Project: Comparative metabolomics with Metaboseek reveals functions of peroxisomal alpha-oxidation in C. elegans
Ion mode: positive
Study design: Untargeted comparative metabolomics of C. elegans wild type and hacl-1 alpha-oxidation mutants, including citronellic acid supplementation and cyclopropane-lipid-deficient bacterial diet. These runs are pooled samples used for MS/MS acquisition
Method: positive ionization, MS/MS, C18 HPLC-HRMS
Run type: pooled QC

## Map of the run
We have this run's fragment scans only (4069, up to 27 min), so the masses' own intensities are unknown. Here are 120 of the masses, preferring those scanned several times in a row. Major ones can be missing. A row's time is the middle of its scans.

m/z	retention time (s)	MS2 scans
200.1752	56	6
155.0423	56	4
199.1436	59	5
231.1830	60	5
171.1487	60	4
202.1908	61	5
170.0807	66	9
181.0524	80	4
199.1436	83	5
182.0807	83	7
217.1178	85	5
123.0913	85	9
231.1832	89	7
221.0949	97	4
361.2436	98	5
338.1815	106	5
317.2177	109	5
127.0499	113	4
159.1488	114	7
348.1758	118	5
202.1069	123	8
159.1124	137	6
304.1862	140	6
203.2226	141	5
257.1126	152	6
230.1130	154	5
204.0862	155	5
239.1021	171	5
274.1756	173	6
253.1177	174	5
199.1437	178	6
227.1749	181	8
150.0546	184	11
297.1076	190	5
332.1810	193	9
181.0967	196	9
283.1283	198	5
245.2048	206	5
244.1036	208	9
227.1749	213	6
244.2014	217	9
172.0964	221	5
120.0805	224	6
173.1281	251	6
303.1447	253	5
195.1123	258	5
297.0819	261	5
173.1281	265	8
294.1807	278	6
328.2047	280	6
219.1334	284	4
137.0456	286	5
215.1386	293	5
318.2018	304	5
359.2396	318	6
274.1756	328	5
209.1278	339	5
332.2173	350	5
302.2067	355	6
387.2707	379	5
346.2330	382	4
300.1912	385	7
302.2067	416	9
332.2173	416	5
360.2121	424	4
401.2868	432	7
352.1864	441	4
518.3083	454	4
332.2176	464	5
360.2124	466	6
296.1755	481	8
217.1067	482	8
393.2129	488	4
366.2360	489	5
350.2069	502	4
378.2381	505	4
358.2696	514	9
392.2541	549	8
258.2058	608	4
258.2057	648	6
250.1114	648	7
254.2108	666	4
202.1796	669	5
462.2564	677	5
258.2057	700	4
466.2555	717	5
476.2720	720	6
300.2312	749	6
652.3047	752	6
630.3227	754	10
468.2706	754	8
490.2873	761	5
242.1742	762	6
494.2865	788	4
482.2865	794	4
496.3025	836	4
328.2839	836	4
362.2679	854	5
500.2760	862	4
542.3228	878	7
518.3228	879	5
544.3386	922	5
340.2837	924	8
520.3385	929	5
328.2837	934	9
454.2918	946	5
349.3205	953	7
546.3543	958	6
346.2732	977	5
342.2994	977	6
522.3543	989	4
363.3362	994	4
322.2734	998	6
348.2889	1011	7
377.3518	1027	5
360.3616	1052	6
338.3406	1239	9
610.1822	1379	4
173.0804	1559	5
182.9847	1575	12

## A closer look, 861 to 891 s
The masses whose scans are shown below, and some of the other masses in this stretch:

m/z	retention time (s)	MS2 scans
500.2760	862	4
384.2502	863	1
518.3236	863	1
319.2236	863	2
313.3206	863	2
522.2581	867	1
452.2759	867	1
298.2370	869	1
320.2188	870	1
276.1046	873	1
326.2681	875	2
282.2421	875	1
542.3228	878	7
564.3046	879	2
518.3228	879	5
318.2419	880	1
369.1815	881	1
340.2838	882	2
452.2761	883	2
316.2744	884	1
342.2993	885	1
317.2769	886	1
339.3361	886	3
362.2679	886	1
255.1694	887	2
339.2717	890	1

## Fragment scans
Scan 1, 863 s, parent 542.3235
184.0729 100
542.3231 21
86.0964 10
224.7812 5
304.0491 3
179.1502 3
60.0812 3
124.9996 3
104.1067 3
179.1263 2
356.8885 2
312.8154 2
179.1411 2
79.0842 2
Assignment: lysophosphatidylcholine; LPC 20:5; C28H48NO7P; [M+H]+.
Peak formulas, by exact mass: 86.0964: C5H12N+; 184.0729: C5H15NO4P+; 542.3231: C28H49NO7P+ (precursor)

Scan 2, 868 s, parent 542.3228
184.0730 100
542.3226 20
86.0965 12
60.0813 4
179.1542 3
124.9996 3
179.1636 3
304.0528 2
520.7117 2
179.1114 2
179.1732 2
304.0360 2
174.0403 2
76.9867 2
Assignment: Likely the lipid LPC 20:5 (C28H48NO7P, [M+H]+). A better scan would help confirm this.
Peak formulas, by exact mass: 60.0813: C3H10N+; 86.0965: C5H12N+; 184.0730: C5H15NO4P+; 542.3226: C28H49NO7P+ (precursor)

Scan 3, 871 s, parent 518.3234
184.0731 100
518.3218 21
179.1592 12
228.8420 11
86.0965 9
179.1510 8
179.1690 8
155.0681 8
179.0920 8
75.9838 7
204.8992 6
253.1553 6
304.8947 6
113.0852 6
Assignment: Likely the lipid LPC 18:3 (C26H48NO7P, [M+H]+).
Peak formulas, by exact mass: 86.0965: C5H12N+; 184.0731: C5H15NO4P+; 253.1553: C11H26O4P+; 518.3218: C26H49NO7P+ (precursor)

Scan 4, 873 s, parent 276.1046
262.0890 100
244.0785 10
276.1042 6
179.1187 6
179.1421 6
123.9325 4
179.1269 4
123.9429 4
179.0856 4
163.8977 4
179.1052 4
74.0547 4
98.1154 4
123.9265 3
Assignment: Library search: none. Candidate ion formulas, none certain: C15H18NO2S+ 0.51. The first would be C15H17NO2S as [M+H]+. Under C15H18NO2S+: assigned product ions: 262.0890 C14H16NO2S+, 244.0785 C14H14NOS+, 179.0856 C14H11+. Mass differences fit CH4O to 244.0785.

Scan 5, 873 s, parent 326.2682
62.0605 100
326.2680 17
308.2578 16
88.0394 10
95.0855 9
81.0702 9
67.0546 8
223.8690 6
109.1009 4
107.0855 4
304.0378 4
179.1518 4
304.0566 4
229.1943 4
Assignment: A weak lead: NAE 17:2;O, C19H35NO3, [M+H]+.
Peak formulas, by exact mass: 62.0605: C2H8NO+; 67.0546: C5H7+; 81.0702: C6H9+; 88.0394: C3H6NO2+; 95.0855: C7H11+; 107.0855: C8H11+; 109.1009: C8H13+; 308.2578: C19H34NO2+; 326.2680: C19H36NO3+ (precursor)

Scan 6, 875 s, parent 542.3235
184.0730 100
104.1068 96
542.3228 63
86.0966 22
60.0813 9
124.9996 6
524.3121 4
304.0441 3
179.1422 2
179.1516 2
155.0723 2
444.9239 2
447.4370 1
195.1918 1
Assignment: Fragments are those of a lysophosphatidylcholine. Mass fits LPC 20:5, C28H48NO7P, as [M+H]+.
Peak formulas, by exact mass: 60.0813: C3H10N+; 86.0966: C5H12N+; 104.1068: C5H14NO+; 124.9996: C2H6O4P+; 184.0730: C5H15NO4P+; 524.3121: C28H47NO6P+; 542.3228: C28H49NO7P+ (precursor)

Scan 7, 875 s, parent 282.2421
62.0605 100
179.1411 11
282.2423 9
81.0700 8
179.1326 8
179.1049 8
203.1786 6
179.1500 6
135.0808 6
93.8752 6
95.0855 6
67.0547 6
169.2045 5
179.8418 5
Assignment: Level 3: NAE 15:2 | C17H31NO2 | [M+H]+.
Peak formulas, by exact mass: 62.0605: C2H8NO+; 67.0547: C5H7+; 81.0700: C6H9+; 95.0855: C7H11+; 135.0808: C9H11O+; 203.1786: C15H23+; 282.2423: C17H32NO2+ (precursor)

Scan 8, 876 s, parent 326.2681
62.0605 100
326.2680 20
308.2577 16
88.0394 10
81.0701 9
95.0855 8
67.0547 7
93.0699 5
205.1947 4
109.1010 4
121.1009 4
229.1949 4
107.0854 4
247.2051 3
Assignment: A weak lead: NAE 17:2;O, C19H35NO3, [M+H]+.
Peak formulas, by exact mass: 62.0605: C2H8NO+; 67.0547: C5H7+; 81.0701: C6H9+; 88.0394: C3H6NO2+; 93.0699: C7H9+; 95.0855: C7H11+; 205.1947: C15H25+; 308.2577: C19H34NO2+; 326.2680: C19H36NO3+ (precursor)

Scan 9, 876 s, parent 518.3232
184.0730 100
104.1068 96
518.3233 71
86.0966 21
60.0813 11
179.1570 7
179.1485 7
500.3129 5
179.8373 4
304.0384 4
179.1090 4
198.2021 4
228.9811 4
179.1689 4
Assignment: [M+H]+ of LPC 18:3, C26H48NO7P (rule-based lipid annotation).
Peak formulas, by exact mass: 60.0813: C3H10N+; 86.0966: C5H12N+; 104.1068: C5H14NO+; 184.0730: C5H15NO4P+; 500.3129: C26H47NO6P+; 518.3233: C26H49NO7P+ (precursor)

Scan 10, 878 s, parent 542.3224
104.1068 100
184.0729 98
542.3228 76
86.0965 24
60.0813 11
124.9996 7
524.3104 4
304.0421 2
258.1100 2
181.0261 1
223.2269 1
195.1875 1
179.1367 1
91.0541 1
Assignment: LPC 20:5, C28H48NO7P, [M+H]+; lysophosphatidylcholine by its class-specific fragments.
Peak formulas, by exact mass: 60.0813: C3H10N+; 86.0965: C5H12N+; 104.1068: C5H14NO+; 124.9996: C2H6O4P+; 184.0729: C5H15NO4P+; 542.3228: C28H49NO7P+ (precursor)

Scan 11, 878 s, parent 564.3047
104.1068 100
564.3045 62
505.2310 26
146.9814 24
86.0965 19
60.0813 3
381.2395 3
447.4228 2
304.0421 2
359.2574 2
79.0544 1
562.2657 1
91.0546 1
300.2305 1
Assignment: This mass peaks at the same time as that of scan 1, and the two masses fit one molecule, C28H48NO7P, as [M+H]+ there and [M+Na]+ here. A weak lead: LPC 20:5, C28H48NO7P, [M+Na]+.
Peak formulas, by exact mass: 86.0965: C5H12N+; 104.1068: C5H14NO+; 146.9814: C2H5NaO4P+; 505.2310: C25H39NaO7P+; 564.3045: C28H48NNaO7P+ (precursor)

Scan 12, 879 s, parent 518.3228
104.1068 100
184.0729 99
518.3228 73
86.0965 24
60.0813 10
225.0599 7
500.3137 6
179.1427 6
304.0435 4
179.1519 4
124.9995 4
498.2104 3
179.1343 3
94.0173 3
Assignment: [M+H]+ of LPC 18:3, C26H48NO7P (rule-based lipid annotation). Double-bond position and branching are not determined.
Peak formulas, by exact mass: 60.0813: C3H10N+; 86.0965: C5H12N+; 104.1068: C5H14NO+; 179.1427: C12H19O+; 184.0729: C5H15NO4P+; 500.3137: C26H47NO6P+; 518.3228: C26H49NO7P+ (precursor)

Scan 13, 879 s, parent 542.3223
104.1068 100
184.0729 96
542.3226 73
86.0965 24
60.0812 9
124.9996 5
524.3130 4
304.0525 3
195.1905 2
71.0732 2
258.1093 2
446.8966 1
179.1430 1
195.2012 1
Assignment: LPC 20:5, C28H48NO7P, [M+H]+; lysophosphatidylcholine by its class-specific fragments.
Peak formulas, by exact mass: 60.0812: C3H10N+; 86.0965: C5H12N+; 104.1068: C5H14NO+; 124.9996: C2H6O4P+; 184.0729: C5H15NO4P+; 524.3130: C28H47NO6P+; 542.3226: C28H49NO7P+ (precursor)

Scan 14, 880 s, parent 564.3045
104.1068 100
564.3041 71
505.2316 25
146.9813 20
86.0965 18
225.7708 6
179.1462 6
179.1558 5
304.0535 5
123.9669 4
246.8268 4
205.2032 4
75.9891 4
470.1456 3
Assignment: This mass peaks at the same time as that of scan 1, and together they fit one molecule, C28H48NO7P, as [M+H]+ there and [M+Na]+ here. A weak lead: LPC 20:5, C28H48NO7P, [M+Na]+.
Peak formulas, by exact mass: 86.0965: C5H12N+; 104.1068: C5H14NO+; 146.9813: C2H5NaO4P+; 505.2316: C25H39NaO7P+; 564.3041: C28H48NNaO7P+ (precursor)

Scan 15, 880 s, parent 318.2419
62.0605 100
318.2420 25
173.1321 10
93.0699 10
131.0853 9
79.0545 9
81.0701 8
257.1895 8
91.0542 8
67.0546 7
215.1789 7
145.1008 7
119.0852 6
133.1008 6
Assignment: Lipid: NAE 18:5 (C20H31NO2, [M+H]+).
Peak formulas, by exact mass: 62.0605: C2H8NO+; 67.0546: C5H7+; 79.0545: C6H7+; 81.0701: C6H9+; 91.0542: C7H7+; 93.0699: C7H9+; 119.0852: C9H11+; 131.0853: C10H11+; 133.1008: C10H13+; 145.1008: C11H13+; 173.1321: C13H17+; 215.1789: C16H23+; 257.1895: C18H25O+; 318.2420: C20H32NO2+ (precursor)

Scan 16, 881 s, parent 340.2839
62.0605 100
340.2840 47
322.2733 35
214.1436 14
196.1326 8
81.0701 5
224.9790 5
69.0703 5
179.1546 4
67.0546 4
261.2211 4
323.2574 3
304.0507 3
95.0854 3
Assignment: A weak lead: NAE 18:2;O, C20H37NO3, [M+H]+.
Peak formulas, by exact mass: 62.0605: C2H8NO+; 69.0703: C5H9+; 81.0701: C6H9+; 196.1326: C11H18NO2+; 214.1436: C11H20NO3+; 322.2733: C20H36NO2+; 340.2840: C20H38NO3+ (precursor)

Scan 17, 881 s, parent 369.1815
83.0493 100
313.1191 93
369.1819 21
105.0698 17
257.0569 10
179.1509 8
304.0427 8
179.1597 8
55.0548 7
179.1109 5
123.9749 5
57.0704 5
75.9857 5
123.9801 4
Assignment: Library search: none. Candidate ion formulas, none certain: C19H30O5P+ 0.46. Mass differences fit C4H8 to 313.1191. By mass alone: 105.0698 C8H9+, 83.0493 C5H7O+.

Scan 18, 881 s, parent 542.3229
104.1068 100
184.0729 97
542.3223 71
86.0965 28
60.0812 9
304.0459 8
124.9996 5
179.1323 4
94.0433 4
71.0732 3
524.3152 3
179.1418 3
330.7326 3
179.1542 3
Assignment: Fragments are those of a lysophosphatidylcholine. Mass fits LPC 20:5, C28H48NO7P, as [M+H]+.
Peak formulas, by exact mass: 60.0812: C3H10N+; 86.0965: C5H12N+; 104.1068: C5H14NO+; 124.9996: C2H6O4P+; 184.0729: C5H15NO4P+; 542.3223: C28H49NO7P+ (precursor)

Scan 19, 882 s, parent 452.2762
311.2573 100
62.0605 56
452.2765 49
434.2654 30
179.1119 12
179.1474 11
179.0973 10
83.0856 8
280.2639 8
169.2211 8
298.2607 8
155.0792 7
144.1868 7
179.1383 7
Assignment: lysophosphatidylethanolamine; LPE 16:1; C21H42NO7P; [M+H]+.
Peak formulas, by exact mass: 62.0605: C2H8NO+; 83.0856: C6H11+; 280.2639: C18H34NO+; 311.2573: C19H35O3+; 434.2654: C21H41NO6P+; 452.2765: C21H43NO7P+ (precursor)

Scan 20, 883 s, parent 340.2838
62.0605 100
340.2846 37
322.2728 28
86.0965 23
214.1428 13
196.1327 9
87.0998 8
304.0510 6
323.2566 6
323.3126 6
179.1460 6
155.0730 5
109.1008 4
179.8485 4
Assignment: A weak lead: NAE 18:2;O, C20H37NO3, [M+H]+.
Peak formulas, by exact mass: 62.0605: C2H8NO+; 86.0965: C5H12N+; 109.1008: C8H13+; 196.1327: C11H18NO2+; 214.1428: C11H20NO3+; 322.2728: C20H36NO2+; 323.2566: C20H35O3+; 340.2846: C20H38NO3+ (precursor)

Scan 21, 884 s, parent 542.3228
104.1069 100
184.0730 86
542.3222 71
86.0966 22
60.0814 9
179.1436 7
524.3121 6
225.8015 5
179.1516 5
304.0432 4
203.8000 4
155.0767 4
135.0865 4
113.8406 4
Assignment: Level 3: LPC 20:5 | C28H48NO7P | [M+H]+.
Peak formulas, by exact mass: 60.0814: C3H10N+; 86.0966: C5H12N+; 104.1069: C5H14NO+; 179.1436: C12H19O+; 184.0730: C5H15NO4P+; 524.3121: C28H47NO6P+; 542.3222: C28H49NO7P+ (precursor)

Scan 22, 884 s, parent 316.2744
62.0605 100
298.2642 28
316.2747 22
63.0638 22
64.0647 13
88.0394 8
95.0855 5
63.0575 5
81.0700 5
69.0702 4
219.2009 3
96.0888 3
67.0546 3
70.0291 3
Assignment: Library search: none. Formula: undetermined. Mass differences fit H2O to 298.2642. By mass alone: 88.0394 C3H6NO2+.

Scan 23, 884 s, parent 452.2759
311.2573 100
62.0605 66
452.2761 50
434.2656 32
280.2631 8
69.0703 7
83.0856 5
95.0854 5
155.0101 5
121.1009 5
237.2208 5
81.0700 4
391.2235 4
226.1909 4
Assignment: LPE 16:1, C21H42NO7P, [M+H]+; lysophosphatidylethanolamine by its class-specific fragments.
Peak formulas, by exact mass: 62.0605: C2H8NO+; 69.0703: C5H9+; 81.0700: C6H9+; 83.0856: C6H11+; 95.0854: C7H11+; 121.1009: C9H13+; 155.0101: C3H8O5P+; 237.2208: C16H29O+; 280.2631: C18H34NO+; 311.2573: C19H35O3+; 391.2235: C19H36O6P+; 434.2656: C21H41NO6P+; 452.2761: C21H43NO7P+ (precursor)

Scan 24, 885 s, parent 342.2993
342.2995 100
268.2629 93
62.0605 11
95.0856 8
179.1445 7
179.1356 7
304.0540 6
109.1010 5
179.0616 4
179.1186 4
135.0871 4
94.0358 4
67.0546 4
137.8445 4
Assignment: Ion C20H40NO3+, likely [M+H]+ of C20H39NO3; structure open.
Peak formulas, by exact mass: 62.0605: C2H8NO+; 67.0546: C5H7+; 95.0856: C7H11+; 109.1010: C8H13+; 268.2629: C17H34NO+; 342.2995: C20H40NO3+ (precursor)

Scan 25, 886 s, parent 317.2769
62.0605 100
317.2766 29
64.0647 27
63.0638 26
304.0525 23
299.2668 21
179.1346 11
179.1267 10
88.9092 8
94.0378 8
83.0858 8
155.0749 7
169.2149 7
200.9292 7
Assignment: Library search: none. Formula: undetermined. Mass differences fit H2O to 299.2668. By mass alone: 83.0858 C6H11+.

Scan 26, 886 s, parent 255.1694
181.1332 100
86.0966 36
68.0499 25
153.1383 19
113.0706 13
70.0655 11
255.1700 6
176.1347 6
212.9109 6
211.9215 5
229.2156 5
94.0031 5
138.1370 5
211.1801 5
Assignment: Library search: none. Candidate ion formulas, none certain: C13H23N2O3+ 0.54. Under C13H23N2O3+: fragment formulas: 211.1801 C12H23N2O+, 181.1332 C10H17N2O+, 153.1383 C9H17N2+, 113.0706 C5H9N2O+, 86.0966 C5H12N+, 70.0655 C4H8N+, 68.0499 C4H6N+.

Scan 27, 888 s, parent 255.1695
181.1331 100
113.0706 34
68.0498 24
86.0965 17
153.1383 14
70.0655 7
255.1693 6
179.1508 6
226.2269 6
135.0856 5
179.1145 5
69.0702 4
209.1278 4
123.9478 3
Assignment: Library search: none. Candidate ion formulas, none certain: C13H23N2O3+ 0.77. The first would be C13H22N2O3 as [M+H]+. Under C13H23N2O3+: assigned ions: 181.1331 C10H17N2O+, 153.1383 C9H17N2+, 113.0706 C5H9N2O+, 86.0965 C5H12N+, 70.0655 C4H8N+, 68.0498 C4H6N+.

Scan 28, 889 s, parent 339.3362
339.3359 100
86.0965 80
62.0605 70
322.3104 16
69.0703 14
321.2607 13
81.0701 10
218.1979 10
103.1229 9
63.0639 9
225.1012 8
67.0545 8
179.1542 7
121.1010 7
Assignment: Ion C21H43N2O+, likely [M+H]+ of C21H42N2O; structure open.
Peak formulas, by exact mass: 62.0605: C2H8NO+; 67.0545: C5H7+; 69.0703: C5H9+; 81.0701: C6H9+; 86.0965: C5H12N+; 103.1229: C5H15N2+; 121.1010: C9H13+; 179.1542: C11H19N2+; 322.3104: C21H40NO+; 339.3359: C21H43N2O+ (precursor)

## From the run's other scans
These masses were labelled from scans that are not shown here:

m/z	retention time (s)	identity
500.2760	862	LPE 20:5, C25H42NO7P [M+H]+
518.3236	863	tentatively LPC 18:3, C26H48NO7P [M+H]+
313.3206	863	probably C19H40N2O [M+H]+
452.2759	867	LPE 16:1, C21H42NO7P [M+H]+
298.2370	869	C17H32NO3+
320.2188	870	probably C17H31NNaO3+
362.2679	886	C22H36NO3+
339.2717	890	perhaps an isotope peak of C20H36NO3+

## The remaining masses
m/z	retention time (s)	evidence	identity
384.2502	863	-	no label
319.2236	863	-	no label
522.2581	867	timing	probably [M+Na]+ of the molecule that gives 500.2760 (LPE 20:5)
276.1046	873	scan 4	no label
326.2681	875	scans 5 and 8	tentatively NAE 17:2;O, C19H35NO3 [M+H]+
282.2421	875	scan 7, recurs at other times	NAE 15:2, C17H31NO2 [M+H]+ (perhaps background, or a peak's tail)
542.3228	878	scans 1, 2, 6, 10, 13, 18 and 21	LPC 20:5, C28H48NO7P [M+H]+
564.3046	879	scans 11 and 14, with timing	probably [M+Na]+ of the molecule that gives 542.3228 (LPC 20:5)
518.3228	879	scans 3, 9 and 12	likely LPC 18:3, C26H48NO7P [M+H]+
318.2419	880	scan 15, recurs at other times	NAE 18:5, C20H31NO2 [M+H]+ (perhaps background, or a peak's tail)
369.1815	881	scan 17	no label
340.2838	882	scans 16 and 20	tentatively NAE 18:2;O, C20H37NO3 [M+H]+
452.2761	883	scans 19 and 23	LPE 16:1, C21H42NO7P [M+H]+
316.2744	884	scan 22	no label
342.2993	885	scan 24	probably C20H39NO3 [M+H]+
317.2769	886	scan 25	no label
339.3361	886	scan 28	probably C21H42N2O [M+H]+
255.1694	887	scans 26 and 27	no label

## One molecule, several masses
- At 862 s, 2 masses probably come from one molecule, LPE 20:5 (C25H42NO7P): 500.2760 [M+H]+ and 522.2581 [M+Na]+.
- At 878 s, 2 masses probably come from one molecule, LPC 20:5 (C28H48NO7P): 542.3228 [M+H]+ and 564.3046 [M+Na]+.